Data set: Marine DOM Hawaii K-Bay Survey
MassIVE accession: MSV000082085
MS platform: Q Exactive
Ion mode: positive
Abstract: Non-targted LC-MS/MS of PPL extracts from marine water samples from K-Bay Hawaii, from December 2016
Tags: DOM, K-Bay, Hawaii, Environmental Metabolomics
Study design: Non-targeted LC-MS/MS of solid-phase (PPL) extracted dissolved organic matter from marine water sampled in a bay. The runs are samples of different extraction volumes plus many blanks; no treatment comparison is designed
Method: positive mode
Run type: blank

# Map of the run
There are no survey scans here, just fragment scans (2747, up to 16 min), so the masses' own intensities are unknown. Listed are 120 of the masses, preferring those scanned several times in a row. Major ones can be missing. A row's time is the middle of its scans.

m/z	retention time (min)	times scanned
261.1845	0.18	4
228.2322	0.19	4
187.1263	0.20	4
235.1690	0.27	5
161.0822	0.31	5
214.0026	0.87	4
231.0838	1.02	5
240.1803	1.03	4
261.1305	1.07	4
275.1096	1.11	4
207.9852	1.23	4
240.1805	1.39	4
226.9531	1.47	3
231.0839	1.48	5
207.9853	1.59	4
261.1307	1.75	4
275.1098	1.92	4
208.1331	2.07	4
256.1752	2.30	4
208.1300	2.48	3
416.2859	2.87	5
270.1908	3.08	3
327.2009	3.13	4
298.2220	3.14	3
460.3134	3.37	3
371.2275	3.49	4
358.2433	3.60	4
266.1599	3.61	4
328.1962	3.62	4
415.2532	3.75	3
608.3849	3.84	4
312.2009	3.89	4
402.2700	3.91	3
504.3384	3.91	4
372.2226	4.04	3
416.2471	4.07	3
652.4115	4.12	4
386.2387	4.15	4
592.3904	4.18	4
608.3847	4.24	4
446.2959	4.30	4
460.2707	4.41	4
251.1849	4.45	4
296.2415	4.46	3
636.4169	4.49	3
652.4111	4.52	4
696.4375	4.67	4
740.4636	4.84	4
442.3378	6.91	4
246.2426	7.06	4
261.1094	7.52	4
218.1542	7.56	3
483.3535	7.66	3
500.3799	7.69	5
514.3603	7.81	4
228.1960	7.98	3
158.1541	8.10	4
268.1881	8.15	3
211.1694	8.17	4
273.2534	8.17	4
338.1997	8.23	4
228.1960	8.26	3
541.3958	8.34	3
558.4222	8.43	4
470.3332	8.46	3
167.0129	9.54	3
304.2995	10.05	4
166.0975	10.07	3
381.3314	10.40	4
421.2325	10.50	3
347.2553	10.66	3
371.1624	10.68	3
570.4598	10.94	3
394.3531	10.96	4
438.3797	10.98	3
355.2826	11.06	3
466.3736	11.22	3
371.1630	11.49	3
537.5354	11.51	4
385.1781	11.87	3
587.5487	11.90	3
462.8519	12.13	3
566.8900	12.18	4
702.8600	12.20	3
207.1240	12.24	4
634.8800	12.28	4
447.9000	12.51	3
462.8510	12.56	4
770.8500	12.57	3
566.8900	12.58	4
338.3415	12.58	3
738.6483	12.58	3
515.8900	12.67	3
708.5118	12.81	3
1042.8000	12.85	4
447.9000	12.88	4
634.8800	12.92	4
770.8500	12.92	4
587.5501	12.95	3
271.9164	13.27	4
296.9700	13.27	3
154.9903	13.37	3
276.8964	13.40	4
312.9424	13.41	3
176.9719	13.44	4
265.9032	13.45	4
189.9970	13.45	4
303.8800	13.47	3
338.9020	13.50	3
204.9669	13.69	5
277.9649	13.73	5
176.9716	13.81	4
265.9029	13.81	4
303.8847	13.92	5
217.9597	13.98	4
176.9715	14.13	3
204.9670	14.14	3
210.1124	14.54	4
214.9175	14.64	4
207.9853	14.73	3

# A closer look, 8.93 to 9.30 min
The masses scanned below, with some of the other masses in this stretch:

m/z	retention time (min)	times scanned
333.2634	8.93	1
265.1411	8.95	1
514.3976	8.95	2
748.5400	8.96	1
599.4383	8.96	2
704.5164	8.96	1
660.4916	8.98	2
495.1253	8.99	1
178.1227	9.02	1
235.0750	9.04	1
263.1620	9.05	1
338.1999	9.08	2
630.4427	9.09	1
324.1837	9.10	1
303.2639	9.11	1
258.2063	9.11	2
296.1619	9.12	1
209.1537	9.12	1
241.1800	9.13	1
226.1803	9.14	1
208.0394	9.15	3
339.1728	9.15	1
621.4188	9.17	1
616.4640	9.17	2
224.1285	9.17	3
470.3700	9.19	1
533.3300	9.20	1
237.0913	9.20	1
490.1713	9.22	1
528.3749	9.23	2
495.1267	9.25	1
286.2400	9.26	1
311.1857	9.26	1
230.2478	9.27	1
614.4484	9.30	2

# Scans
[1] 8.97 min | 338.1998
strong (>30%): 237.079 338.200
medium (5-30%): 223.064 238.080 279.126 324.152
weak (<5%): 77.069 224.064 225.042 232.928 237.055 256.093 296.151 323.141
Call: Candidate ion formulas, none certain: C15H32NO5S+, score 0.18. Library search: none.

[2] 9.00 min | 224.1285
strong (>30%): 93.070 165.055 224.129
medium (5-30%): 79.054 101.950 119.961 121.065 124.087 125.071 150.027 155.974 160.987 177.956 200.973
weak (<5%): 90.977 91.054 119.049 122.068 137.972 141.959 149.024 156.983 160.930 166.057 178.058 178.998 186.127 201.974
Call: Ion formula C12H18NO3+; adduct and structure open.

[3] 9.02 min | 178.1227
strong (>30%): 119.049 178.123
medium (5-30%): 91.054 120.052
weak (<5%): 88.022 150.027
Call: Ion formula C11H16NO+; adduct and structure open.
Peak formulas, by exact mass:
m/z 91.054 C7H7+
m/z 119.049 C8H7O+
m/z 178.123 precursor

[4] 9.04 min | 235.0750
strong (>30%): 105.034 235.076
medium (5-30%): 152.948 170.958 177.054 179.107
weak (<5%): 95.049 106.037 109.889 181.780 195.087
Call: Best ion formula, uncertain: C16H11O2+.
Peak formulas, by exact mass:
m/z 105.034 C7H5O+
m/z 235.076 precursor

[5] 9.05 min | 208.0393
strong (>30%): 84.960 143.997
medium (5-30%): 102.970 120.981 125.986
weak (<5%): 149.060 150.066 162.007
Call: Reads as calcium adduct ion (CaC7H10N3O2+).

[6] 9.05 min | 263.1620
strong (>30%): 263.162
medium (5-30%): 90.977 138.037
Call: Ion formula C14H24NaO3+; adduct and structure open. Another ion of the same compound would help confirm this.

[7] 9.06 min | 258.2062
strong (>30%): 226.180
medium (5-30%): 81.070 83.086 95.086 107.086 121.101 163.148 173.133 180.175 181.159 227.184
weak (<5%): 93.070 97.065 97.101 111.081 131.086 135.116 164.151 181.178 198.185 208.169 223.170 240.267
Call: C14H28NO3+; most likely C14H27NO3 as [M+H]+. No structure assigned.
Chance of each structure for C14H27NO3 [M+H]+:
0.09 COC(=O)CCCCCCCCCCCC(N)=O (in silico)
0.03 14-amino-14-oxotetradecanoic acid, NC(=O)CCCCCCCCCCCCC(=O)O (in silico)
0.88 other
Peak formulas, by exact mass:
m/z 81.070 C6H9+
m/z 83.086 C6H11+
m/z 93.070 C7H9+
m/z 95.086 C7H11+
m/z 97.065 C6H9O+
m/z 97.101 C7H13+
m/z 107.086 C8H11+
m/z 121.101 C9H13+
m/z 163.148 C12H19+
m/z 173.133 C13H17+
m/z 180.175 C12H22N+
m/z 181.159 C12H21O+
m/z 208.169 C13H22NO+
m/z 226.180 C13H24NO2+

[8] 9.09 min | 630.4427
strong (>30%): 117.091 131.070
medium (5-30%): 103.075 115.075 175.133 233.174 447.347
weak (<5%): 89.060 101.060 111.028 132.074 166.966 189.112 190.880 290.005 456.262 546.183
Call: C30H64NO12+; most likely C30H60O12 as [M+NH4]+. No structure assigned. This scan alone may not settle the call.
Chance of each structure for C30H60O12 [M+NH4]+:
0.14 CC(O)COC(C)COC(C)COC(C)COC(C)COC(C)COC(C)COC(C)COC(C)COC(C)C(=O)O (in silico)
0.05 CC(O)COC(C)COC(C)COC(C)COC(C)COC(C)COC(C)COC(C)COC(C)COCCC(=O)O
0.81 other
Peak formulas, by exact mass:
m/z 89.060 C4H9O2+
m/z 103.075 C5H11O2+
m/z 115.075 C6H11O2+
m/z 117.091 C6H13O2+
m/z 131.070 C6H11O3+
m/z 175.133 C9H19O3+
m/z 189.112 C9H17O4+
m/z 233.174 C12H25O4+

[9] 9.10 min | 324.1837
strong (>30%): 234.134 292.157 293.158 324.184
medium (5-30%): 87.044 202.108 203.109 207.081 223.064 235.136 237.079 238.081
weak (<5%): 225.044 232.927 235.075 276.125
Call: Mass differences fit CH4O to 292.157. Fragments with one fitting formula: 87.044 C4H7O2+. No confident formula. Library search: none.

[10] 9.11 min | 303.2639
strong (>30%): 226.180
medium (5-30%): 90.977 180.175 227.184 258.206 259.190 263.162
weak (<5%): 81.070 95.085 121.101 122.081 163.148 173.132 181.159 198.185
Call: Tentatively Gly-C14:0, CCCCCCCCCCCCCC(=O)NCC(=O)O or a related isomer (C16H31NO3, [M+NH4]+).
Chance of each structure for C16H31NO3 [M+NH4]+:
0.09 Gly-C14:0, CCCCCCCCCCCCCC(=O)NCC(=O)O
0.03 CC(C)NC(=O)CCCCCCCCCCCC(=O)O (in silico)
0.88 other
Peak formulas, by exact mass:
m/z 163.148 C12H19+
m/z 226.180 C13H24NO2+
m/z 258.206 C14H28NO3+

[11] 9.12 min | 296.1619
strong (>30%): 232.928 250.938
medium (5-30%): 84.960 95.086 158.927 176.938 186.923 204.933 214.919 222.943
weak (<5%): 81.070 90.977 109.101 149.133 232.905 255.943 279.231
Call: Comes out with scan 7, and the two masses fit one molecule, C14H27NO3, as [M+H]+ there and [M+K]+ here. Without that clue: Reads as inorganic or metal-containing ion. This scan alone may not settle the call.

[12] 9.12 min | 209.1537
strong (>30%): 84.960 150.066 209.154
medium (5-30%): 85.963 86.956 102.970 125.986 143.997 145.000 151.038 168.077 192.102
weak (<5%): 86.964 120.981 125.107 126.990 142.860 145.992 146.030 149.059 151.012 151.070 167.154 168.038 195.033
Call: Ion formula C13H21O2+; adduct and structure open. This scan alone may not settle the call. Some main peaks are unassigned, so the spectrum may be mixed.

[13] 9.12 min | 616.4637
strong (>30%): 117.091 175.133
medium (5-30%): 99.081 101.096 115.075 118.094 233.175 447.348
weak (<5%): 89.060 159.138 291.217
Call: [M+NH4]+ of C30H62O11: PPG (10), CC(O)COC(C)COC(C)COC(C)COC(C)COC(C)COC(C)COC(C)COC(C)COC(C)CO, or an isomer much like it.
Chance of each structure for C30H62O11 [M+NH4]+:
0.47 PPG (10), CC(O)COC(C)COC(C)COC(C)COC(C)COC(C)COC(C)COC(C)COC(C)COC(C)CO
0.10 CC(O)COC(C)COC(C)COC(C)COC(C)COCC(C)OCC(C)OCC(C)OCC(C)OCC(C)O
0.43 other
Peak formulas, by exact mass:
m/z 89.060 C4H9O2+
m/z 99.081 C6H11O+
m/z 101.096 C6H13O+
m/z 115.075 C6H11O2+
m/z 117.091 C6H13O2+
m/z 175.133 C9H19O3+
m/z 233.175 C12H25O4+

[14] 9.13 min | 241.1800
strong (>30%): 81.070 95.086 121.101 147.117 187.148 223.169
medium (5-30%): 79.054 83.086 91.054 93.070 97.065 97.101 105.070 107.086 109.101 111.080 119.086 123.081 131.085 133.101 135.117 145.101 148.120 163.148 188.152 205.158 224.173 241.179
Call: Elutes with scan 7, and the two masses fit one molecule, C14H27NO3, as [M+H]+ there and [M+H-NH3]+ here. So this ion is probably C14H25O3+.
Peak formulas, by exact mass:
m/z 79.054 C6H7+
m/z 81.070 C6H9+
m/z 83.086 C6H11+
m/z 91.054 C7H7+
m/z 93.070 C7H9+
m/z 95.086 C7H11+
m/z 97.065 C6H9O+
m/z 97.101 C7H13+
m/z 105.070 C8H9+
m/z 107.086 C8H11+
m/z 109.101 C8H13+
m/z 111.080 C7H11O+
m/z 119.086 C9H11+
m/z 121.101 C9H13+
m/z 123.081 C8H11O+
m/z 131.085 C10H11+
m/z 135.117 C10H15+
m/z 145.101 C11H13+
m/z 147.117 C11H15+
m/z 163.148 C12H19+
m/z 187.148 C14H19+
m/z 205.158 C14H21O+
m/z 223.169 C14H23O2+
m/z 241.179 precursor

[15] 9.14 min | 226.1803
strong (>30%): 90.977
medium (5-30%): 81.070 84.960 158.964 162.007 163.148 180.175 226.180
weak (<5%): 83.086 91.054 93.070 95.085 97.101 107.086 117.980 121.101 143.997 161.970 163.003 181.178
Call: Ion formula C13H24NO2+; adduct and structure open. This scan alone may not settle the call. Some main peaks are unassigned, so the spectrum may be mixed.

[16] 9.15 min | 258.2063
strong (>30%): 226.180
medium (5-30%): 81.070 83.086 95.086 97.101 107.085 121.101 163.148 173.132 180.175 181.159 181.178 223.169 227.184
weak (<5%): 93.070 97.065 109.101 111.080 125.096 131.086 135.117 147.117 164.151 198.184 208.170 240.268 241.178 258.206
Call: C14H28NO3+; most likely C14H27NO3 as [M+H]+. No structure assigned. Likely class: Fatty Acyls.
Chance of each structure for C14H27NO3 [M+H]+:
0.09 COC(=O)CCCCCCCCCCCC(N)=O (in silico)
0.03 14-amino-14-oxotetradecanoic acid, NC(=O)CCCCCCCCCCCCC(=O)O (in silico)
0.88 other
Peak formulas, by exact mass:
m/z 81.070 C6H9+
m/z 83.086 C6H11+
m/z 95.086 C7H11+
m/z 97.101 C7H13+
m/z 107.085 C8H11+
m/z 121.101 C9H13+
m/z 163.148 C12H19+
m/z 173.132 C13H17+
m/z 180.175 C12H22N+
m/z 181.159 C12H21O+
m/z 208.170 C13H22NO+
m/z 223.169 C14H23O2+
m/z 226.180 C13H24NO2+
m/z 258.206 precursor

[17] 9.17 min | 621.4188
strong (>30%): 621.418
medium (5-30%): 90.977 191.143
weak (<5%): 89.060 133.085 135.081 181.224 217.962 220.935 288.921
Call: Comes out with scan 13, and the two masses fit one molecule, C30H62O11, as [M+NH4]+ there and [M+Na]+ here. Likely PPG (10), CC(O)COC(C)COC(C)COC(C)COC(C)COC(C)COC(C)COC(C)COC(C)COC(C)CO or a close isomer (C30H62O11, [M+Na]+). Likely class: Organooxygen compounds. Another ion of the same compound would help confirm this.
Peak formulas, by exact mass:
m/z 89.060 C4H9O2+
m/z 133.085 C6H13O3+
m/z 135.081 C9H11O+
m/z 191.143 C13H19O+
m/z 621.418 precursor

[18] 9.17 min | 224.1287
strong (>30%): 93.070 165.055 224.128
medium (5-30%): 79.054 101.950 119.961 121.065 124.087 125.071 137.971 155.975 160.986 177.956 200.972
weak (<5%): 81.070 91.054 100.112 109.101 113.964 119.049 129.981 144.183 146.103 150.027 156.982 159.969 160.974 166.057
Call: Ion formula C12H18NO3+; adduct and structure open.
Peak formulas, by exact mass:
m/z 79.054 C6H7+
m/z 81.070 C6H9+
m/z 91.054 C7H7+
m/z 93.070 C7H9+
m/z 100.112 C6H14N+
m/z 109.101 C8H13+
m/z 119.049 C8H7O+
m/z 121.065 C8H9O+
m/z 165.055 C9H9O3+
m/z 224.128 precursor

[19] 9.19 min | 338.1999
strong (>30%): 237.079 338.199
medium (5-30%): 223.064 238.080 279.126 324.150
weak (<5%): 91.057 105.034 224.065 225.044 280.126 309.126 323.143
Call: Candidate ion formulas, none certain: C15H32NO5S+, score 0.24. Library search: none.

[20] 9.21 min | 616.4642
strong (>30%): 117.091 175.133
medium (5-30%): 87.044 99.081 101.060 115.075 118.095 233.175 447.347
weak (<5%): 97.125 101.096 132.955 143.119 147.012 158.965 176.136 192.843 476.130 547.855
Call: [M+NH4]+ of C30H62O11: PPG (10), CC(O)COC(C)COC(C)COC(C)COC(C)COC(C)COC(C)COC(C)COC(C)COC(C)CO, or an isomer much like it. Likely class: Organooxygen compounds.
Chance of each structure for C30H62O11 [M+NH4]+:
0.46 PPG (10), CC(O)COC(C)COC(C)COC(C)COC(C)COC(C)COC(C)COC(C)COC(C)COC(C)CO
0.10 CC(O)COC(C)COC(C)COC(C)COC(C)COCC(C)OCC(C)OCC(C)OCC(C)OCC(C)O
0.44 other
Peak formulas, by exact mass:
m/z 87.044 C4H7O2+
m/z 99.081 C6H11O+
m/z 101.060 C5H9O2+
m/z 101.096 C6H13O+
m/z 115.075 C6H11O2+
m/z 117.091 C6H13O2+
m/z 175.133 C9H19O3+
m/z 233.175 C12H25O4+

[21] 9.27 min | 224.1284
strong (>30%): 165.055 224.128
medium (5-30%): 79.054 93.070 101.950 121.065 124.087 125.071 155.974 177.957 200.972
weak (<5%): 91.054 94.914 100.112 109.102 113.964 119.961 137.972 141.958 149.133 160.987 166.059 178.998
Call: Ion formula C12H18NO3+; adduct and structure open.
Peak formulas, by exact mass:
m/z 79.054 C6H7+
m/z 91.054 C7H7+
m/z 93.070 C7H9+
m/z 100.112 C6H14N+
m/z 109.102 C8H13+
m/z 121.065 C8H9O+
m/z 149.133 C11H17+
m/z 165.055 C9H9O3+
m/z 224.128 precursor

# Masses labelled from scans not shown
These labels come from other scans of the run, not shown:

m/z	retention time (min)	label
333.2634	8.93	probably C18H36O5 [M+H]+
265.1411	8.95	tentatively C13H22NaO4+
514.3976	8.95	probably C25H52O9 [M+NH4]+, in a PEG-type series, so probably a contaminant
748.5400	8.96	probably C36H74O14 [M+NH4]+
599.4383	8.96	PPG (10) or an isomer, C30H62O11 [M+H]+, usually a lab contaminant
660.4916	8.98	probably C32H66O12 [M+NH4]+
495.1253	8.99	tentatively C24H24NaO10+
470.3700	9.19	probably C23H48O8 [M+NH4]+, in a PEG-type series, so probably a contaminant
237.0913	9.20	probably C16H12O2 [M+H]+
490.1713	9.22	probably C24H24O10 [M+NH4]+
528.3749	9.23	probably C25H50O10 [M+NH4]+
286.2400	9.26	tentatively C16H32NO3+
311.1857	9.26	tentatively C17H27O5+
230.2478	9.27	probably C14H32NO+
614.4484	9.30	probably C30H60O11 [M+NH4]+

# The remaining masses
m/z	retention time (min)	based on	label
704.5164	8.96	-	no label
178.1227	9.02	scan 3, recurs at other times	C11H16NO+ (perhaps background, or a peak's tail)
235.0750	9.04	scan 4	tentatively C16H11O2+
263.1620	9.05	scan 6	probably C14H24NaO3+
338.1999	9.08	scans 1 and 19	no label
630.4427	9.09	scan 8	probably C30H60O12 [M+NH4]+
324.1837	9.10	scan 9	no label
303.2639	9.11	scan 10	tentatively Gly-C14:0 or an isomer, C16H31NO3 [M+NH4]+
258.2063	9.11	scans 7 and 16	probably C14H27NO3 [M+H]+
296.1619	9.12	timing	probably [M+K]+ of the molecule that gives 258.2063 (C14H27NO3)
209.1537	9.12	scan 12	probably C13H21O2+ (the spectrum may be mixed)
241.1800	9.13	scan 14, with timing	probably [M+H-NH3]+ of the molecule that gives 258.2063 (C14H27NO3)
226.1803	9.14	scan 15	probably C13H24NO2+ (the spectrum may be mixed)
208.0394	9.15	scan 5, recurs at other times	probably a calcium adduct ion (perhaps background, or a peak's tail)
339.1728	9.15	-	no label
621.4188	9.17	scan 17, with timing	probably [M+Na]+ of the molecule that gives 616.4640 (PPG (10) or an isomer), usually a lab contaminant
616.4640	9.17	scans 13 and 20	PPG (10) or an isomer, C30H62O11 [M+NH4]+, usually a lab contaminant
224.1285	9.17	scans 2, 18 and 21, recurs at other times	probably C12H18NO3+ (perhaps background, or a peak's tail)
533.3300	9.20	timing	probably [M+Na]+ of the molecule that gives 528.3749 (C25H50O10)
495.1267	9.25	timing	probably [M+Na]+ of the molecule that gives 490.1713 (C24H24O10)

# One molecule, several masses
- At 9.11 min, 3 masses probably come from one molecule, C14H27NO3: 258.2063 [M+H]+, 296.1619 [M+K]+ and 241.1800 [M+H-NH3]+.
- At 9.17 min, 2 masses probably come from one molecule, PPG (10) or an isomer (C30H62O11), usually a lab contaminant: 616.4640 [M+NH4]+ and 621.4188 [M+Na]+.
- At 9.22 min, 2 masses probably come from one molecule, C24H24O10: 490.1713 [M+NH4]+ and 495.1267 [M+Na]+.
- At 9.23 min, 2 masses probably come from one molecule, C25H50O10: 528.3749 [M+NH4]+ and 533.3300 [M+Na]+.